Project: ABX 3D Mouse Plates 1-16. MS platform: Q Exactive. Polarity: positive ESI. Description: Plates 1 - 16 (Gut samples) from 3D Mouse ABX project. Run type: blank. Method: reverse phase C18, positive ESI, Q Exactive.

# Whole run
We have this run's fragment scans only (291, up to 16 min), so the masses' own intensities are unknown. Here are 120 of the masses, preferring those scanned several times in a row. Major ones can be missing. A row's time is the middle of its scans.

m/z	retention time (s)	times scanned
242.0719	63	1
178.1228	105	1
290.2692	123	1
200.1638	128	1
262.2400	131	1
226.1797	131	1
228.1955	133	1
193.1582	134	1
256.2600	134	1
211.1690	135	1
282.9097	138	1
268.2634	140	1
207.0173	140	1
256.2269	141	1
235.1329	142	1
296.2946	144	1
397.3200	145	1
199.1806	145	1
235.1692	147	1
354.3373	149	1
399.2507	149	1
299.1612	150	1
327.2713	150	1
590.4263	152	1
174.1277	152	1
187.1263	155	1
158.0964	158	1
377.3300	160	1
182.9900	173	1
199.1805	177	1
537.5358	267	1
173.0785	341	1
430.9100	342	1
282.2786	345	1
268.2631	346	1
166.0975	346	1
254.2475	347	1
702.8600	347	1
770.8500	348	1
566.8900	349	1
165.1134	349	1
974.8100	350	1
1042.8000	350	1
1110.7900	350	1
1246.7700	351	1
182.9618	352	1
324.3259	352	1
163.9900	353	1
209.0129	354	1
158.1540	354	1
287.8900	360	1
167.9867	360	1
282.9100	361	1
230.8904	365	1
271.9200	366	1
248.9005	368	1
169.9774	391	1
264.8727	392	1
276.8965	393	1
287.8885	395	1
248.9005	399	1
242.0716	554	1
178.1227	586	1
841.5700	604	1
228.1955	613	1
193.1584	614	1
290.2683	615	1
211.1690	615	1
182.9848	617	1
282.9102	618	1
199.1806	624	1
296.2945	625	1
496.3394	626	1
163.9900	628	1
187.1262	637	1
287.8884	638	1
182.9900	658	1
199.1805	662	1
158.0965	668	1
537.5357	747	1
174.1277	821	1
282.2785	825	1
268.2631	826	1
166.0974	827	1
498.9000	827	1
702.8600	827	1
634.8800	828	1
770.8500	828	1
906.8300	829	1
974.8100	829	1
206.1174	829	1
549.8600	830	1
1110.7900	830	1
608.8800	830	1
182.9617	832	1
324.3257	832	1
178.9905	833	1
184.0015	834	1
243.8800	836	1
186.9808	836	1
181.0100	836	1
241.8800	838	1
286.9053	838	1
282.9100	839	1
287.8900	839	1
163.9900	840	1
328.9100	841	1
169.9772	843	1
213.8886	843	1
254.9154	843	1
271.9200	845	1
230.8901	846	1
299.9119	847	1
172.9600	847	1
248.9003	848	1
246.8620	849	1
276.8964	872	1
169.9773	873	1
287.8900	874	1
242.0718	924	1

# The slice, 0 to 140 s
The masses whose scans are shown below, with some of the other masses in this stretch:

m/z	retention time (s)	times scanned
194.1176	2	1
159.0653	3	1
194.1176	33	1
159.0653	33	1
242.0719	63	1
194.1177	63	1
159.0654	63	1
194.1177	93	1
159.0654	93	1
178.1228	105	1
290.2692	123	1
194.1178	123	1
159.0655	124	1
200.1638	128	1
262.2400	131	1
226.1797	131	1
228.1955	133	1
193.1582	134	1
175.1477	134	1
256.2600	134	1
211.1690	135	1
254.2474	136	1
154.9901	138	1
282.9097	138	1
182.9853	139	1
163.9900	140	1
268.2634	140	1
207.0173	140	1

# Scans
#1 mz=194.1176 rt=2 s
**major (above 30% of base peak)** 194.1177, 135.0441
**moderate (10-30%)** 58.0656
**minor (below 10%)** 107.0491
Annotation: Tentatively (4-carboxyphenyl)methyl-trimethylazanium, C[N+](C)(C)Cc1ccc(C(=O)O)cc1 or a related isomer (C11H16NO2, [M]+). (p = 0.52).
Peak assignments:
58.0656 C3H8N+
107.0491 C7H7O+ loss of C4H9NO
135.0441 C8H7O2+ loss of C3H9N
194.1177 precursor
Possible structures for C11H16NO2 [M]+ (probability):
(4-carboxyphenyl)methyl-trimethylazanium, C[N+](C)(C)Cc1ccc(C(=O)O)cc1 0.35
(3-carboxyphenyl)methyl-trimethylazanium, C[N+](C)(C)Cc1cccc(C(=O)O)c1 0.06
other 0.59

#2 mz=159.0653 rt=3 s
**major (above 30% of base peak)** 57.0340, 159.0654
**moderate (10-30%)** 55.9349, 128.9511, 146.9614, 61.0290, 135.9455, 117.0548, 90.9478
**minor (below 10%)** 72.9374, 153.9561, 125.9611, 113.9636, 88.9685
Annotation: Best ion formula, uncertain: C7H11O4+. Possibly formed in the source. (p = 0.74).
Peak assignments:
57.0340 C3H5O+
61.0290 C2H5O2+ loss of C5H6O2
117.0548 C5H9O3+ loss of C2H2O
159.0654 precursor

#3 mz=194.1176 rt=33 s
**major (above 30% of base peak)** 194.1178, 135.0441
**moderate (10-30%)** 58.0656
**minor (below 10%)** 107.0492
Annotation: Tentatively (4-carboxyphenyl)methyl-trimethylazanium, C[N+](C)(C)Cc1ccc(C(=O)O)cc1 or a related isomer (C11H16NO2, [M]+). (p = 0.52).
Peak assignments:
58.0656 C3H8N+
107.0492 C7H7O+ loss of C4H9NO
135.0441 C8H7O2+ loss of C3H9N
194.1178 precursor
Possible structures for C11H16NO2 [M]+ (probability):
(4-carboxyphenyl)methyl-trimethylazanium, C[N+](C)(C)Cc1ccc(C(=O)O)cc1 0.35
(3-carboxyphenyl)methyl-trimethylazanium, C[N+](C)(C)Cc1cccc(C(=O)O)c1 0.06
other 0.59

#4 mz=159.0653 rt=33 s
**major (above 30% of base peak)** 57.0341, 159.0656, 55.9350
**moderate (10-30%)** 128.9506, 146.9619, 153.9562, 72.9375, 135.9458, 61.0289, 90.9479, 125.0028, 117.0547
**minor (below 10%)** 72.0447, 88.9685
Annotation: Best ion formula, uncertain: C7H11O4+. Possibly formed in the source.

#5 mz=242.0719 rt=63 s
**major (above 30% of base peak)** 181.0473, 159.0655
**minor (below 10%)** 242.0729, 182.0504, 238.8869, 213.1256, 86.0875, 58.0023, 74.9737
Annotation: Likely triacetin, CC(=O)OCC(COC(C)=O)OC(C)=O (C9H14O6, [M+Na]+). What was isolated is the M+1 isotope of that ion. (p = 0.84)

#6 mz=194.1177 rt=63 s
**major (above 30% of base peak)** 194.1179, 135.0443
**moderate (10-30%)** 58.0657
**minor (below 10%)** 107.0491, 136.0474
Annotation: Tentatively (4-carboxyphenyl)methyl-trimethylazanium, C[N+](C)(C)Cc1ccc(C(=O)O)cc1 or a related isomer (C11H16NO2, [M]+). (p = 0.52).
Peak assignments:
58.0657 C3H8N+
107.0491 C7H7O+ loss of C4H9NO
135.0443 C8H7O2+ loss of C3H9N
194.1179 precursor
Possible structures for C11H16NO2 [M]+ (probability):
(4-carboxyphenyl)methyl-trimethylazanium, C[N+](C)(C)Cc1ccc(C(=O)O)cc1 0.35
(3-carboxyphenyl)methyl-trimethylazanium, C[N+](C)(C)Cc1cccc(C(=O)O)c1 0.06
other 0.59

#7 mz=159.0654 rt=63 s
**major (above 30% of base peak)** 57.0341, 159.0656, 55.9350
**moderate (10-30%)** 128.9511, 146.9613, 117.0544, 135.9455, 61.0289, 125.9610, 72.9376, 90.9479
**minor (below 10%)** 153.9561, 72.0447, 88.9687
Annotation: Best ion formula, uncertain: C7H11O4+. Possibly formed in the source.

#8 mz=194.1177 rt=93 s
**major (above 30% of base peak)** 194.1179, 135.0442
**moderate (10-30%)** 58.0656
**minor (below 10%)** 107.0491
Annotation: Tentatively (4-carboxyphenyl)methyl-trimethylazanium, C[N+](C)(C)Cc1ccc(C(=O)O)cc1 or a related isomer (C11H16NO2, [M]+). (p = 0.52).
Peak assignments:
58.0656 C3H8N+
135.0442 C8H7O2+ loss of C3H9N
194.1179 precursor
Possible structures for C11H16NO2 [M]+ (probability):
(4-carboxyphenyl)methyl-trimethylazanium, C[N+](C)(C)Cc1ccc(C(=O)O)cc1 0.35
(3-carboxyphenyl)methyl-trimethylazanium, C[N+](C)(C)Cc1cccc(C(=O)O)c1 0.06
other 0.59

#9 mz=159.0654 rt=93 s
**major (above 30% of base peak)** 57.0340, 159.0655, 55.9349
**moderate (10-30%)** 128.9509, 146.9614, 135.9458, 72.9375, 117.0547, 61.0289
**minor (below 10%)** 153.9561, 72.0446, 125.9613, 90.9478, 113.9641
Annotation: Best ion formula, uncertain: C7H11O4+. Possibly formed in the source. (p = 0.74).
Peak assignments:
57.0340 C3H5O+
61.0289 C2H5O2+ loss of C5H6O2
117.0547 C5H9O3+ loss of C2H2O
159.0655 precursor

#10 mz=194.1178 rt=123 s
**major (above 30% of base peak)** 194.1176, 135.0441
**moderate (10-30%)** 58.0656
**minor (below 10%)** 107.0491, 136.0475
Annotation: Tentatively (4-carboxyphenyl)methyl-trimethylazanium, C[N+](C)(C)Cc1ccc(C(=O)O)cc1 or a related isomer (C11H16NO2, [M]+). (p = 0.52).
Peak assignments:
58.0656 C3H8N+
107.0491 C7H7O+ loss of C4H9NO
135.0441 C8H7O2+ loss of C3H9N
194.1176 precursor
Possible structures for C11H16NO2 [M]+ (probability):
(4-carboxyphenyl)methyl-trimethylazanium, C[N+](C)(C)Cc1ccc(C(=O)O)cc1 0.47
(3-carboxyphenyl)methyl-trimethylazanium, C[N+](C)(C)Cc1cccc(C(=O)O)c1 0.06
other 0.47

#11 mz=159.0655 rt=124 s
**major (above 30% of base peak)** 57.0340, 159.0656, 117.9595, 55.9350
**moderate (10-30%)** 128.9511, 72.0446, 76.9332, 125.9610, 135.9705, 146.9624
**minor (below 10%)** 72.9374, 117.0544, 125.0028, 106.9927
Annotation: Best ion formula, uncertain: C7H11O4+.

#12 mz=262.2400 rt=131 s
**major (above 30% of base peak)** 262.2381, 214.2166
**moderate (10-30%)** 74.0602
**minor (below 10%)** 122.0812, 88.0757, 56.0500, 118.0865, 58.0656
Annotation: By mass alone: 58.0656 C3H8N+, 56.0500 C3H6N+. Formula: undetermined. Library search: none.

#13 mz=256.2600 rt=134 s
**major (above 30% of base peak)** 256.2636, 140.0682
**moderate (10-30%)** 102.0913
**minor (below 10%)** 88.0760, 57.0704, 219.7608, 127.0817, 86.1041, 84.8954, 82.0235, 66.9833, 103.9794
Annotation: Formula: undetermined. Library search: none.

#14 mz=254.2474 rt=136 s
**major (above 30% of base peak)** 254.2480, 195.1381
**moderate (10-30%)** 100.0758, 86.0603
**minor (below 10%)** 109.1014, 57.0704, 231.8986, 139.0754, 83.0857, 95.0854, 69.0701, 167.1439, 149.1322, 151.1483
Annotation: C16H32NO+; most likely C16H31NO as [M+H]+. No structure assigned. (p = 0.74).
Peak assignments:
57.0704 C4H9+
69.0701 C5H9+
83.0857 C6H11+
86.0603 C4H8NO+
95.0854 C7H11+
100.0758 C5H10NO+
109.1014 C8H13+
151.1483 C11H19+
167.1439 C11H19O+ loss of C5H13N
254.2480 precursor

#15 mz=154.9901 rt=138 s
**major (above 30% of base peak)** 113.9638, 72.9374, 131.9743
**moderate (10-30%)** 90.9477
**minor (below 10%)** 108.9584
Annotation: Reads as inorganic or metal-containing ion. (p = 0.80)

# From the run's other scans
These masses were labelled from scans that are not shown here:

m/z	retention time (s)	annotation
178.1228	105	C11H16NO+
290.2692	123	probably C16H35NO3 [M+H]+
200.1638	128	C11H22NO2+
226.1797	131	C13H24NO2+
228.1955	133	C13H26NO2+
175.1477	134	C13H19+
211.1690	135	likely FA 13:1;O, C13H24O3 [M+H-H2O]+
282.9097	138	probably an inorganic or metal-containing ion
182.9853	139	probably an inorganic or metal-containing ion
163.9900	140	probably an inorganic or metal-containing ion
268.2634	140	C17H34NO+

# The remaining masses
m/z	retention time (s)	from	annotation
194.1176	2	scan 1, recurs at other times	tentatively (4-carboxyphenyl)methyl-trimethylazanium or an isomer, C11H16NO2 [M]+, usually a lab contaminant (perhaps background, or a peak's tail)
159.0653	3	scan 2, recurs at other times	tentatively C7H11O4+ (perhaps background, or a peak's tail)
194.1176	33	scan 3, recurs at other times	tentatively (4-carboxyphenyl)methyl-trimethylazanium or an isomer, C11H16NO2 [M]+, usually a lab contaminant (perhaps background, or a peak's tail)
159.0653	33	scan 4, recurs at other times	tentatively C7H11O4+ (perhaps background, or a peak's tail)
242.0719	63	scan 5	perhaps an isotope peak of C9H14NaO6+
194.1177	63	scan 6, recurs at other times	tentatively (4-carboxyphenyl)methyl-trimethylazanium or an isomer, C11H16NO2 [M]+, usually a lab contaminant (perhaps background, or a peak's tail)
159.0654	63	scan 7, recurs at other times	tentatively C7H11O4+ (perhaps background, or a peak's tail)
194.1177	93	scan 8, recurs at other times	tentatively (4-carboxyphenyl)methyl-trimethylazanium or an isomer, C11H16NO2 [M]+, usually a lab contaminant (perhaps background, or a peak's tail)
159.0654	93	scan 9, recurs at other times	tentatively C7H11O4+ (perhaps background, or a peak's tail)
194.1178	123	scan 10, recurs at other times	tentatively (4-carboxyphenyl)methyl-trimethylazanium or an isomer, C11H16NO2 [M]+, usually a lab contaminant (perhaps background, or a peak's tail)
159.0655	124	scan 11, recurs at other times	tentatively C7H11O4+ (perhaps background, or a peak's tail)
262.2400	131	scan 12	unassigned
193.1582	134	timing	probably [M+H-2H2O]+ of the molecule that gives 211.1690 (likely FA 13:1;O)
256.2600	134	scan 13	unassigned
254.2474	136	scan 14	probably C16H31NO [M+H]+
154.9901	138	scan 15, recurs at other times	probably an inorganic or metal-containing ion (perhaps background, or a peak's tail)
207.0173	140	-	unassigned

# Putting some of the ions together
- At 135 s, 2 masses probably come from one molecule, likely FA 13:1;O (C13H24O3): 211.1690 [M+H-H2O]+ and 193.1582 [M+H-2H2O]+.